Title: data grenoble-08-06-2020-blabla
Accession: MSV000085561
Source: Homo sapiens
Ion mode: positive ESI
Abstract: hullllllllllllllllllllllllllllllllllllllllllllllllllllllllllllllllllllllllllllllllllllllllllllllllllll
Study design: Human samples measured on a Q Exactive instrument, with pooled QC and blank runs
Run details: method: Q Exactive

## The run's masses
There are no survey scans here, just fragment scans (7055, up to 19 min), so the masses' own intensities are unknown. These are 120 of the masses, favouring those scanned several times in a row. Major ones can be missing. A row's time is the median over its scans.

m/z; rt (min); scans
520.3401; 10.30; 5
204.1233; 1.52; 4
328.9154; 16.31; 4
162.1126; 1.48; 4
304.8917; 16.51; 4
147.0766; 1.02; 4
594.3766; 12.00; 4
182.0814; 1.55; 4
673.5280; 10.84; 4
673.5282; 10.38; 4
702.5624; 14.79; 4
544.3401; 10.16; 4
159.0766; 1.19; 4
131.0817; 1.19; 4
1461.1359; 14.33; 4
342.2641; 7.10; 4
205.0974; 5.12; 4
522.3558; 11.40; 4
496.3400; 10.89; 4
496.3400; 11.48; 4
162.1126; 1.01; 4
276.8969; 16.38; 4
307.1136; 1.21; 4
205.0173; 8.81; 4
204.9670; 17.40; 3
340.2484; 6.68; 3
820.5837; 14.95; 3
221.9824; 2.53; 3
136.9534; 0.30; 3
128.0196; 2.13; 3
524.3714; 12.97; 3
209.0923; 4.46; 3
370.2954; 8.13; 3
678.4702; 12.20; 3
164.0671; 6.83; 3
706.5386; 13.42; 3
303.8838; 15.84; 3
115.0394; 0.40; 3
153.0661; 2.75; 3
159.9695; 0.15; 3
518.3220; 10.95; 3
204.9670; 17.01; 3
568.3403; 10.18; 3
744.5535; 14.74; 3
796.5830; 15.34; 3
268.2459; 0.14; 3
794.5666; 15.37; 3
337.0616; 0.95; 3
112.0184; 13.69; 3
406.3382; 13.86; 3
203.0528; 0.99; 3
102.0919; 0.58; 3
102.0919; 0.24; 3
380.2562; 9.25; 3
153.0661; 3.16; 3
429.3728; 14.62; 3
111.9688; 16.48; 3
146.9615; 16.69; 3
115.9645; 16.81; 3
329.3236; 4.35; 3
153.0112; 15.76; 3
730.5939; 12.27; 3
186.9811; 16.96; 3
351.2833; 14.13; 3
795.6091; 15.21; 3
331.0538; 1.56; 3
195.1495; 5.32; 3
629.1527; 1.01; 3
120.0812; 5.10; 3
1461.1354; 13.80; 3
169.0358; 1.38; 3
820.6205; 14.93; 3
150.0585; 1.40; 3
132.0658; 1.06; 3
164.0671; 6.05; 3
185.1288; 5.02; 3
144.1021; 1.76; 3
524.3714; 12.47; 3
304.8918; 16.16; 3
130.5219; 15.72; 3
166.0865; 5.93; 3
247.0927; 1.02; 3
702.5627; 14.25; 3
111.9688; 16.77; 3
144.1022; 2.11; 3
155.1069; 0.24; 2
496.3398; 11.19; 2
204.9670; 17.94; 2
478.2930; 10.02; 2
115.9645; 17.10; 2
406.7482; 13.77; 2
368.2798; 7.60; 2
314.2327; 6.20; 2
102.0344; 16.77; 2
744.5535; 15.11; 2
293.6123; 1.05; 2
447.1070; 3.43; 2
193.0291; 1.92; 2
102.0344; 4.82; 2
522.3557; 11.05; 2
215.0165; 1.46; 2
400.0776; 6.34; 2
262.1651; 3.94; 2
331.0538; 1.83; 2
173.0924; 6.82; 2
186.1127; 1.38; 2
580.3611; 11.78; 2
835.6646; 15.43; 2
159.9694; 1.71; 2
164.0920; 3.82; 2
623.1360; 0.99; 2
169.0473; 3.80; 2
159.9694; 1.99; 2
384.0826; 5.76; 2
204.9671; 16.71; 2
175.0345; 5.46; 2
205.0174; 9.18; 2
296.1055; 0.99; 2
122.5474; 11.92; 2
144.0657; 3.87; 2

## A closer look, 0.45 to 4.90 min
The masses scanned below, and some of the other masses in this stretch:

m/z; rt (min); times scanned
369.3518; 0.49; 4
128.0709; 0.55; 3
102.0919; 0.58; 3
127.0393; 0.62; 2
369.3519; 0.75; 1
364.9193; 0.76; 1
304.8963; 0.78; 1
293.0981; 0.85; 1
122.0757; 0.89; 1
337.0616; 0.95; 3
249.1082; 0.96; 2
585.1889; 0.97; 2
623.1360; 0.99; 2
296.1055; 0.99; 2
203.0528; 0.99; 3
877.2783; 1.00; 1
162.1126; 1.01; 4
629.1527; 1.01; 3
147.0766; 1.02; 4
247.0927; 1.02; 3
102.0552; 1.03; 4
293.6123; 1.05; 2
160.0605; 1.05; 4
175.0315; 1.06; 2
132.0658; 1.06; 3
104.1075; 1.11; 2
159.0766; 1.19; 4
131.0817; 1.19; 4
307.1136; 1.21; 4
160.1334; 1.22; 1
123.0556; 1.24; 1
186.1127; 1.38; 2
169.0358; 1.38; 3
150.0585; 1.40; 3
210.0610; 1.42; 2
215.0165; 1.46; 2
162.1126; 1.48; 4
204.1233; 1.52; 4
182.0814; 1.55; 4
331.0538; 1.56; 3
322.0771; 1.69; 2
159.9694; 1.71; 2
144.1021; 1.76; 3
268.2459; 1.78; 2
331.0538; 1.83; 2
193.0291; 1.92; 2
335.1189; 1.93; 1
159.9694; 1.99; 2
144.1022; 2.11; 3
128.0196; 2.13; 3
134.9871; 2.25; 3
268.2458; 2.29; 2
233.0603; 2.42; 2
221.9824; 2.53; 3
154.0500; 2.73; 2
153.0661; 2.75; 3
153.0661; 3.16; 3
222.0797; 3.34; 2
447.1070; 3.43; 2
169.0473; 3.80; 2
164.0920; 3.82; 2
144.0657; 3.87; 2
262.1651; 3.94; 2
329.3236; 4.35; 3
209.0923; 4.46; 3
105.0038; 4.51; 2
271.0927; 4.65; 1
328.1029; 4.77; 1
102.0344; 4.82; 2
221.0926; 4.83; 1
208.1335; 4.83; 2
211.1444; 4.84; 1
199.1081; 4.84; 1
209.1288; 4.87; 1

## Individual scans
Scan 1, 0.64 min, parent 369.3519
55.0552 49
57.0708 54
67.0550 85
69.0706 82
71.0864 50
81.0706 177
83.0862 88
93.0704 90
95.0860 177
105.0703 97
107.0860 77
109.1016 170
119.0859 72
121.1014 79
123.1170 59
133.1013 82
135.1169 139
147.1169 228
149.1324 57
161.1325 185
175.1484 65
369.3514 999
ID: Ion formula C27H45+; adduct and structure open. Estimated probability 1.00. Likely class: Steroids and steroid derivatives.
Structure candidates, most likely first:
Cholestan-3-One, CC(C)CCCC(C)C1CCC2C3CCC4CC(=O)CCC4(C)C3CCC12C as [M+H-H2O]+, p=0.18
5-beta-cholestan-3-beta,6-beta-diol, CC(C)CCCC(C)C1CCC2C3CC(O)C4CC(O)CCC4(C)C3CCC12C as [M+H-2H2O]+, p=0.07
5beta-cholestane-3alpha,7alpha-diol, CC(C)CCCC(C)C1CCC2C3C(O)CC4CC(O)CCC4(C)C3CCC12C as [M+H-2H2O]+, p=0.06
5alpha-Hydroxycholesterol, CC(C)CCCC(C)C1CCC2C3CCC4(O)CC(O)CCC4(C)C3CCC12C as [M+H-2H2O]+, p=0.06
CC(C)CCCC(C)C1CCC2C3CCC4CC(O)CC(O)C4(C)C3CCC12C as [M+H-2H2O]+, p=0.05
not listed, p=0.58
Annotated peaks:
55.0552 C4H7+
57.0708 C4H9+
67.0550 C5H7+
69.0706 C5H9+
71.0864 C5H11+
81.0706 C6H9+
83.0862 C6H11+
93.0704 C7H9+
95.0860 C7H11+
105.0703 C8H9+
107.0860 C8H11+
109.1016 C8H13+
119.0859 C9H11+
121.1014 C9H13+
123.1170 C9H15+
133.1013 C10H13+
135.1169 C10H15+
147.1169 C11H15+
149.1324 C11H17+
161.1325 C12H17+
175.1484 C13H19+
369.3514 C27H45+ (precursor)

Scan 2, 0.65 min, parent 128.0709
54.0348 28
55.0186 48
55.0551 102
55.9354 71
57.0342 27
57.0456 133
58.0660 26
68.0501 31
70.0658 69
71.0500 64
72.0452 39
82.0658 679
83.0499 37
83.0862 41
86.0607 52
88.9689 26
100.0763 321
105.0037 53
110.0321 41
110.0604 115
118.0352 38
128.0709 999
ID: Ion formula C6H10NO2+; adduct and structure open. Estimated probability 1.00. Likely class: Carboxylic acids and derivatives.
Annotated peaks:
54.0348 C3H4N+ loss of C3H6O2
55.0186 C3H3O+ loss of C3H7NO
55.0551 C4H7+ loss of C2H3NO2
68.0501 C4H6N+ loss of C2H4O2
70.0658 C4H8N+ loss of C2H2O2
71.0500 C4H7O+ loss of C2H3NO
72.0452 C3H6NO+ loss of C3H4O
82.0658 C5H8N+ loss of CH2O2
83.0499 C5H7O+ loss of CH3NO
86.0607 C4H8NO+ loss of C2H2O
100.0763 C5H10NO+ loss of CO
110.0604 C6H8NO+ loss of H2O
128.0709 C6H10NO2+ (precursor)

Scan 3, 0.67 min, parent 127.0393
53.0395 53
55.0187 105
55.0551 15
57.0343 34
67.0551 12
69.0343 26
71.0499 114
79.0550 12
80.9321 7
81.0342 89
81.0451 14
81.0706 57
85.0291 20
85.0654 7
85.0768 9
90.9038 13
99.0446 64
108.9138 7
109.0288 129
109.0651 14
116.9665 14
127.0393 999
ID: Ion formula C6H7O3+; adduct and structure open. Estimated probability 1.00.
Annotated peaks:
53.0395 C4H5+ loss of C2H2O3
55.0187 C3H3O+ loss of C3H4O2
55.0551 C4H7+ loss of C2O3
57.0343 C3H5O+ loss of C3H2O2
69.0343 C4H5O+ loss of C2H2O2
71.0499 C4H7O+ loss of C2O2
81.0342 C5H5O+ loss of CH2O2
85.0291 C4H5O2+ loss of C2H2O
99.0446 C5H7O2+ loss of CO
109.0288 C6H5O2+ loss of H2O
127.0393 C6H7O3+ (precursor)

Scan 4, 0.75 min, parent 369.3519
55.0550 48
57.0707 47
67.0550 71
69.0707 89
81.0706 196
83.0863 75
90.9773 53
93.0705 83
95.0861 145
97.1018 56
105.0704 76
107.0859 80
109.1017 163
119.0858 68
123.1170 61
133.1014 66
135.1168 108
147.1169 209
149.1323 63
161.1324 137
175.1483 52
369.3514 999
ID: Ion formula C27H45+; adduct and structure open. Estimated probability 1.00.
Structure candidates, most likely first:
Cholestan-3-One, CC(C)CCCC(C)C1CCC2C3CCC4CC(=O)CCC4(C)C3CCC12C as [M+H-H2O]+, p=0.18
5-beta-cholestan-3-beta,6-beta-diol, CC(C)CCCC(C)C1CCC2C3CC(O)C4CC(O)CCC4(C)C3CCC12C as [M+H-2H2O]+, p=0.07
5beta-cholestane-3alpha,7alpha-diol, CC(C)CCCC(C)C1CCC2C3C(O)CC4CC(O)CCC4(C)C3CCC12C as [M+H-2H2O]+, p=0.06
5alpha-Hydroxycholesterol, CC(C)CCCC(C)C1CCC2C3CCC4(O)CC(O)CCC4(C)C3CCC12C as [M+H-2H2O]+, p=0.06
CC(C)CCCC(C)C1CCC2C3CCC4CC(O)CC(O)C4(C)C3CCC12C as [M+H-2H2O]+, p=0.05
not listed, p=0.58
Annotated peaks:
55.0550 C4H7+
57.0707 C4H9+
67.0550 C5H7+
69.0707 C5H9+
81.0706 C6H9+
83.0863 C6H11+
93.0705 C7H9+
95.0861 C7H11+
97.1018 C7H13+
105.0704 C8H9+
107.0859 C8H11+
109.1017 C8H13+
119.0858 C9H11+
123.1170 C9H15+
133.1014 C10H13+
135.1168 C10H15+
147.1169 C11H15+
149.1323 C11H17+
161.1324 C12H17+
175.1483 C13H19+
369.3514 C27H45+ (precursor)

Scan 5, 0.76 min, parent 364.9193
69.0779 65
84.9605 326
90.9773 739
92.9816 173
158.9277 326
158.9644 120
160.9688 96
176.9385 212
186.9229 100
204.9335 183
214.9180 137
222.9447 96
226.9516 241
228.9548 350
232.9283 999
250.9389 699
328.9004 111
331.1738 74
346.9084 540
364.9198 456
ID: Likely inorganic or metal-containing ion. Estimated probability 0.80.

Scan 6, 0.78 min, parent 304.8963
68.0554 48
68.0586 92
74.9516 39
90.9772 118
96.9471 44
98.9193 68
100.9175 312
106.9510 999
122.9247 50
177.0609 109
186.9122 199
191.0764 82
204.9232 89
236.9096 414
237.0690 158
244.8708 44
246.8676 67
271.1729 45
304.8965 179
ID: Likely inorganic or metal-containing ion. Estimated probability 0.65.

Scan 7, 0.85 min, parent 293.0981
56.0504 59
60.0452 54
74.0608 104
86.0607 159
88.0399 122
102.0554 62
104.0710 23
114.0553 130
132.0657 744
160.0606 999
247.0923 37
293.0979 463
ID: Putatively EDTA (C10H16N2O8, [M+H]+): O=C(O)CN(CCN(CC(=O)O)CC(=O)O)CC(=O)O. Belongs to Organic acids and derivatives / Carboxylic acids and derivatives.
Annotated peaks:
56.0504 C3H6N+
60.0452 C2H6NO+
74.0608 C3H8NO+
86.0607 C4H8NO+
88.0399 C3H6NO2+
102.0554 C4H8NO2+
104.0710 C4H10NO2+
114.0553 C5H8NO2+
132.0657 C5H10NO3+
160.0606 C6H10NO4+
293.0979 C10H17N2O8+ (precursor)

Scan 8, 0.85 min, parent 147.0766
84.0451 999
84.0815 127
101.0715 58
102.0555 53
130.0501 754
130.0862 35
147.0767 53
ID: [M+H]+ of Glutamine (C5H10N2O3); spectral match. N=C(O)CCC(N)C(=O)O. Class: Carboxylic acids and derivatives.
Annotated peaks:
84.0451 C4H6NO+ loss of CH5NO2
101.0715 C4H9N2O+ loss of CH2O2
102.0555 C4H8NO2+ loss of CH3NO
130.0501 C5H8NO3+ loss of NH3
147.0767 C5H11N2O3+ (precursor)

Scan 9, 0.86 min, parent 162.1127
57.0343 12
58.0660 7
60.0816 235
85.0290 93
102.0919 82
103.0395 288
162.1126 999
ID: Ion formula C7H16NO3+; adduct and structure open. Estimated probability 1.00.
Annotated peaks:
57.0343 C3H5O+
60.0816 C3H10N+
85.0290 C4H5O2+
102.0919 C5H12NO+ loss of C2H4O2
103.0395 C4H7O3+ loss of C3H9N
162.1126 C7H16NO3+ (precursor)

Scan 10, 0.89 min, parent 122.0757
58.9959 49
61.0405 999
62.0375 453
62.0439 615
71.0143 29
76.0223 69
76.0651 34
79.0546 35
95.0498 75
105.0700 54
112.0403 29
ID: Formula: undetermined. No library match.

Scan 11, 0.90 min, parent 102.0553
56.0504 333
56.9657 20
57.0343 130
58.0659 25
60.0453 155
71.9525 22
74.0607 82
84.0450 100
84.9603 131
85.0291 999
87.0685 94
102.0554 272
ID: Ion formula C4H8NO2+; adduct and structure open. May be an in-source fragment. Estimated probability 0.92.
Annotated peaks:
56.0504 C3H6N+ loss of CH2O2
57.0343 C3H5O+ loss of CH3NO
60.0453 C2H6NO+ loss of C2H2O
74.0607 C3H8NO+ loss of CO
84.0450 C4H6NO+ loss of H2O
85.0291 C4H5O2+ loss of NH3
102.0554 C4H8NO2+ (precursor)

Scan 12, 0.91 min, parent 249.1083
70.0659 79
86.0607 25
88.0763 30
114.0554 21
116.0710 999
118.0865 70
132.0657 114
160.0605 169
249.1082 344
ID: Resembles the [M+H]+ spectrum of EDTA (O=C(O)CN(CCN(CC(=O)O)CC(=O)O)CC(=O)O, m/z 293.0979); the precursor differs by -CO2. Likely C9H16N2O6, observed as [M+H]+. The link is tentative.
Annotated peaks:
70.0659 C4H8N+
86.0607 C4H8NO+
88.0763 C4H10NO+
114.0554 C5H8NO2+
116.0710 C5H10NO2+
132.0657 C5H10NO3+
160.0605 C6H10NO4+ loss of C3H7NO2
249.1082 C9H17N2O6+ (precursor)

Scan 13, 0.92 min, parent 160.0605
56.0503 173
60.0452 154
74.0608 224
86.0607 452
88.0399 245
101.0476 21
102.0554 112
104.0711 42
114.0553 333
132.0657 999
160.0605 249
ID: Ion formula C6H10NO4+; adduct and structure open. Estimated probability 1.00. Likely class: Carboxylic acids and derivatives. May be an in-source fragment.
Annotated peaks:
56.0503 C3H6N+
60.0452 C2H6NO+
74.0608 C3H8NO+ loss of C3H2O3
86.0607 C4H8NO+ loss of C2H2O3
88.0399 C3H6NO2+ loss of C3H4O2
102.0554 C4H8NO2+ loss of C2H2O2
104.0711 C4H10NO2+ loss of C2O2
114.0553 C5H8NO2+ loss of CH2O2
132.0657 C5H10NO3+ loss of CO
160.0605 C6H10NO4+ (precursor)

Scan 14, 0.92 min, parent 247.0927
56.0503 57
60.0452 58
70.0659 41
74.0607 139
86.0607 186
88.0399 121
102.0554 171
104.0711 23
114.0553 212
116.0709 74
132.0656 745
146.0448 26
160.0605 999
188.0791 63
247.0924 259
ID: Ion formula C9H15N2O6+; adduct and structure open. Estimated probability 1.00. Likely class: Carboxylic acids and derivatives.
Structure candidates, most likely first:
O=C(O)CN(CO)CCN(CC(=O)O)CC(=O)O as [M+H-H2O]+, p=0.17
C=[N+](CCN(CC(=O)O)CC(=O)O)CC(=O)O as [M]+, p=0.06
not listed, p=0.77
Annotated peaks:
56.0503 C3H6N+
60.0452 C2H6NO+
70.0659 C4H8N+
74.0607 C3H8NO+
86.0607 C4H8NO+
88.0399 C3H6NO2+
102.0554 C4H8NO2+
114.0553 C5H8NO2+
116.0709 C5H10NO2+
132.0656 C5H10NO3+
160.0605 C6H10NO4+ loss of C3H5NO2
247.0924 C9H15N2O6+ (precursor)

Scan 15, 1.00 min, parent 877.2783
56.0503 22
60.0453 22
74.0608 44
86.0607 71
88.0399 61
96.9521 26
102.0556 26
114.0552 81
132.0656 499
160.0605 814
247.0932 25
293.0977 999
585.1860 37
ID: Small ions: 132.0656 C5H10NO3+, 114.0552 C5H8NO2+, 88.0399 C3H6NO2+, 86.0607 C4H8NO+. Formula: undetermined. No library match.

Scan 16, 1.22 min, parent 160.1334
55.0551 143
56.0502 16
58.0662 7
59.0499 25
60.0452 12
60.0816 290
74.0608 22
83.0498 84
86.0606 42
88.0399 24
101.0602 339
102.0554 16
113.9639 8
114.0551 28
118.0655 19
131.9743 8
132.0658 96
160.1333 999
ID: Ion formula C8H18NO2+; adduct and structure open. Estimated probability 1.00.
Annotated peaks:
55.0551 C4H7+
56.0502 C3H6N+
59.0499 C3H7O+
60.0816 C3H10N+
74.0608 C3H8NO+ loss of C5H10O
83.0498 C5H7O+
86.0606 C4H8NO+ loss of C4H10O
88.0399 C3H6NO2+ loss of C5H12
101.0602 C5H9O2+ loss of C3H9N
102.0554 C4H8NO2+ loss of C4H10
160.1333 C8H18NO2+ (precursor)

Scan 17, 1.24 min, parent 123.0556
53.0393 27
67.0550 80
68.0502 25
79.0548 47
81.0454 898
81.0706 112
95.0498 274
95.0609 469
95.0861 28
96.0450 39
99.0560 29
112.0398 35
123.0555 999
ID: Ion formula C6H7N2O+; adduct and structure open. Estimated probability 1.00.
Annotated peaks:
67.0550 C5H7+ loss of CN2O
81.0454 C4H5N2+ loss of C2H2O
95.0609 C5H7N2+ loss of CO
96.0450 C5H6NO+ loss of HCN
123.0555 C6H7N2O+ (precursor)

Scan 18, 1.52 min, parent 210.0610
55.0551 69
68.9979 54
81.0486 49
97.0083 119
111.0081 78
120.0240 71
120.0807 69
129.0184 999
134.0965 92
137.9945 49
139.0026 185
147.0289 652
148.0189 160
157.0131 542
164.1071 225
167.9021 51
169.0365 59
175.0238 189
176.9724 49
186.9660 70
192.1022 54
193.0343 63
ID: [M+NH4]+ of C6H8O7, probably Citric acid, O=C(O)CC(O)(CC(=O)O)C(=O)O. Estimated probability 0.89.
Structure candidates for C6H8O7 [M+NH4]+, most likely first:
Citric acid, O=C(O)CC(O)(CC(=O)O)C(=O)O, p=0.89
not listed, p=0.11
Annotated peaks:
55.0551 C4H7+
68.9979 C3HO2+
111.0081 C5H3O3+
129.0184 C5H5O4+
147.0289 C5H7O5+ loss of CH5NO2
157.0131 C6H5O5+ loss of 2 H2O + NH3
175.0238 C6H7O6+ loss of H2O + NH3
193.0343 C6H9O7+ loss of NH3

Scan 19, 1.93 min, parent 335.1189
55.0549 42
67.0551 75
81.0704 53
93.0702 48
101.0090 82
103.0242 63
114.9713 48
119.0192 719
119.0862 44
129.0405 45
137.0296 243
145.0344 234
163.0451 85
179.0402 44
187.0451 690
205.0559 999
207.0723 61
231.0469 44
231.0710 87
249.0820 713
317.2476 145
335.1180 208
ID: Small ions: 81.0704 C6H9+, 67.0551 C5H7+. Formula: undetermined. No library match.

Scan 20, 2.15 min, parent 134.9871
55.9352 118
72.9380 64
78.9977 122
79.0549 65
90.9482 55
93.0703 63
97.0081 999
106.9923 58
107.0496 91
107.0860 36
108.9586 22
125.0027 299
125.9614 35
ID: Formula: undetermined. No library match.

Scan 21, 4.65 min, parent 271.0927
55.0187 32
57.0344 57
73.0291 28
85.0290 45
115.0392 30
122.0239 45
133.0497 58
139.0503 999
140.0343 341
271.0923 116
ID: Level 3: related to the [M+H]+ ion of 5-Methyluridine, Cc1cn(C2OC(CO)C(O)C2O)c(=O)[nH]c1=O, with +C (+12.0000 Da). That gives C11H14N2O6 ([M+H]+). The scaffold is a hypothesis.
Annotated peaks:
55.0187 C3H3O+
57.0344 C3H5O+
73.0291 C3H5O2+
85.0290 C4H5O2+
115.0392 C5H7O3+
122.0239 C6H4NO2+
133.0497 C5H9O4+
139.0503 C6H7N2O2+
271.0923 C11H15N2O6+ (precursor)

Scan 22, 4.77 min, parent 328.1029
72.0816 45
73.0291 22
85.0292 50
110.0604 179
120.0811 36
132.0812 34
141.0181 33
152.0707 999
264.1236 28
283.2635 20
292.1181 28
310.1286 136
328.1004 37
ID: C14H17NO8, [M+H]+: Acetaminophen glucuronide or an isomer (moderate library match). CC(O)=Nc1ccc(OC2OC(C(=O)O)C(O)C(O)C2O)cc1.
Annotated peaks:
73.0291 C3H5O2+
85.0292 C4H5O2+
110.0604 C6H8NO+
141.0181 C6H5O4+
152.0707 C8H10NO2+
328.1004 C14H18NO8+ (precursor)

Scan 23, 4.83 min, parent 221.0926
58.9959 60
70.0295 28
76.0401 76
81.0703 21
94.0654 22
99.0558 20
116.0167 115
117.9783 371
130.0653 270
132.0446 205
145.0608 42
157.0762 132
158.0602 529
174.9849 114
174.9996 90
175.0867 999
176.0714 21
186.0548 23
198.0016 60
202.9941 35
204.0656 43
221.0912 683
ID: Losses from the precursor: CH2O2 to 175.0867, CH2O2 + H2O to 157.0762. Small ions: 157.0762 C10H9N2+, 132.0446 C8H6NO+, 130.0653 C9H8N+, 76.0401 C2H6NO2+. Formula: undetermined. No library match.

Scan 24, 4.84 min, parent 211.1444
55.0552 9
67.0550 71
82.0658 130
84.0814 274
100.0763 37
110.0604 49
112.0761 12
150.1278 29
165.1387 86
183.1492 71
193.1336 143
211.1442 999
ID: Ion formula C11H19N2O2+; adduct and structure open. Estimated probability 1.00.
Annotated peaks:
67.0550 C5H7+
82.0658 C5H8N+
84.0814 C5H10N+
100.0763 C5H10NO+
110.0604 C6H8NO+
112.0761 C6H10NO+ loss of C5H9NO
150.1278 C10H16N+ loss of CH3NO2
165.1387 C10H17N2+ loss of CH2O2
183.1492 C10H19N2O+ loss of CO
193.1336 C11H17N2O+ loss of H2O
211.1442 C11H19N2O2+ (precursor)

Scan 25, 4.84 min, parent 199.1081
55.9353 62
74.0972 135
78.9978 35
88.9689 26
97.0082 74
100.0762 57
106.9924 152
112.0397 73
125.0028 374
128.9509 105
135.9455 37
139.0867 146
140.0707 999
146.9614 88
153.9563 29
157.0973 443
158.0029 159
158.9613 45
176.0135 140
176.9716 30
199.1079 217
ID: C9H15N2O3+; most likely C9H14N2O3 as [M+H]+. No structure assigned. Estimated probability 0.91.
Annotated peaks:
74.0972 C4H12N+
100.0762 C5H10NO+ loss of C4H5NO2
112.0397 C5H6NO2+ loss of C4H9NO
139.0867 C7H11N2O+ loss of C2H4O2
140.0707 C7H10NO2+ loss of C2H5NO
157.0973 C7H13N2O2+ loss of C2H2O
199.1079 C9H15N2O3+ (precursor)

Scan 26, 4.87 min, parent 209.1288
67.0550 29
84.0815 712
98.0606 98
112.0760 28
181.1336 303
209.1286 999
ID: Best ion formula, uncertain: C11H17N2O2+. Estimated probability 0.77. Likely class: Carboxylic acids and derivatives.
Annotated peaks:
67.0550 C5H7+
84.0815 C5H10N+
98.0606 C5H8NO+
181.1336 C10H17N2O+ loss of CO
209.1286 C11H17N2O2+ (precursor)

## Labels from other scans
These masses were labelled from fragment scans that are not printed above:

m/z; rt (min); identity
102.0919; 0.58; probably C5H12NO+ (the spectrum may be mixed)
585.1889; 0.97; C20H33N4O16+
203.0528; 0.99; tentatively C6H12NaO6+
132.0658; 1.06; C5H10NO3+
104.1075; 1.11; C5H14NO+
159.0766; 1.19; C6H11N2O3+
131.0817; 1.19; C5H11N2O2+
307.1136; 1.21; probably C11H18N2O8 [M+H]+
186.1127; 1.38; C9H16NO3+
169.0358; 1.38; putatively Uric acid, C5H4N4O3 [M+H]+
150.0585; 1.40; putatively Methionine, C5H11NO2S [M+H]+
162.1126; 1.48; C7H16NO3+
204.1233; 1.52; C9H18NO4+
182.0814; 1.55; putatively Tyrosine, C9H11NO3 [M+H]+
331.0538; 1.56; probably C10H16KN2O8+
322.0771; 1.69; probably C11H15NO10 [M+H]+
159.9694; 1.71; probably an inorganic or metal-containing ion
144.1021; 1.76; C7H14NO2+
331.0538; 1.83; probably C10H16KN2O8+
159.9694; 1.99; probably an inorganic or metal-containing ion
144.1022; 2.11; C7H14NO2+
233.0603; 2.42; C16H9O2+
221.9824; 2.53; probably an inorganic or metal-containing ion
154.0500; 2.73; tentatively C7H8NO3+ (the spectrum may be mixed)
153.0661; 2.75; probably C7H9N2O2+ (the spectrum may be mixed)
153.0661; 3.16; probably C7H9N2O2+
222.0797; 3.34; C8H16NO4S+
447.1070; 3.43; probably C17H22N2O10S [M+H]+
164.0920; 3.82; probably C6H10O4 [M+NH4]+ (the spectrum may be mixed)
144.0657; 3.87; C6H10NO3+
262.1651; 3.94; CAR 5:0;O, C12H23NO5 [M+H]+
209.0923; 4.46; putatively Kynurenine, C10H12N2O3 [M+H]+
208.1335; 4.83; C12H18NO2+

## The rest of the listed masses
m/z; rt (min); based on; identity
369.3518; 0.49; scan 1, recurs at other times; C27H45+ (perhaps background, or a peak's tail)
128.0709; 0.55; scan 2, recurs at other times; C6H10NO2+ (perhaps background, or a peak's tail)
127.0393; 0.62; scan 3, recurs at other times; C6H7O3+ (perhaps background, or a peak's tail)
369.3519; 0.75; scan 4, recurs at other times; C27H45+ (perhaps background, or a peak's tail)
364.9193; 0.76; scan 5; probably an inorganic or metal-containing ion
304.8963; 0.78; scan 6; probably an inorganic or metal-containing ion
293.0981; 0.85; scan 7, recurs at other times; putatively EDTA, C10H16N2O8 [M+H]+, usually a lab contaminant (perhaps background, or a peak's tail)
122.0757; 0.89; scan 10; no label
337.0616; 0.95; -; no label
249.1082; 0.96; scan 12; probably C9H16N2O6 [M+H]+
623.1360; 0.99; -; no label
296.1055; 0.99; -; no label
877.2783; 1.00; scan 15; no label
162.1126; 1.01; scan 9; C7H16NO3+
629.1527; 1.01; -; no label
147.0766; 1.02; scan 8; putatively Glutamine, C5H10N2O3 [M+H]+
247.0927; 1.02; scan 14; C9H15N2O6+
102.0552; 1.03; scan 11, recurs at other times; C4H8NO2+ (perhaps background, or a peak's tail)
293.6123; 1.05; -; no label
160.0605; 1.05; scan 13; C6H10NO4+
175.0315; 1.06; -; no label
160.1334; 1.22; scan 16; C8H18NO2+
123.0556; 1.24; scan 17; C6H7N2O+
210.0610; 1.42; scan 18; likely Citric acid, C6H8O7 [M+NH4]+
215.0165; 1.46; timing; probably [M+Na]+ of the molecule that gives 210.0610 (likely Citric acid)
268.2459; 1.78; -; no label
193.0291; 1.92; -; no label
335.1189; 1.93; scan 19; no label
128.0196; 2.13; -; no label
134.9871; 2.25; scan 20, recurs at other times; no label (perhaps background, or a peak's tail)
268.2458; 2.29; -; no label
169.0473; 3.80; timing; probably [M+Na]+ of the molecule that gives 164.0920 (C6H10O4)
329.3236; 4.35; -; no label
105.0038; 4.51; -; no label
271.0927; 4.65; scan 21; probably C11H14N2O6 [M+H]+
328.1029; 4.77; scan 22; tentatively Acetaminophen glucuronide or an isomer, C14H17NO8 [M+H]+
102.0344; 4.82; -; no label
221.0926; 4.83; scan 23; no label
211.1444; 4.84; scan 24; C11H19N2O2+
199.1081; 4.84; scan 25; probably C9H14N2O3 [M+H]+
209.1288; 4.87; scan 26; tentatively C11H17N2O2+

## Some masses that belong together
- At 1.42 min, 2 masses probably come from one molecule, likely Citric acid (C6H8O7): 210.0610 [M+NH4]+ and 215.0165 [M+Na]+.
- At 3.82 min, 2 masses probably come from one molecule, C6H10O4: 164.0920 [M+NH4]+ and 169.0473 [M+Na]+.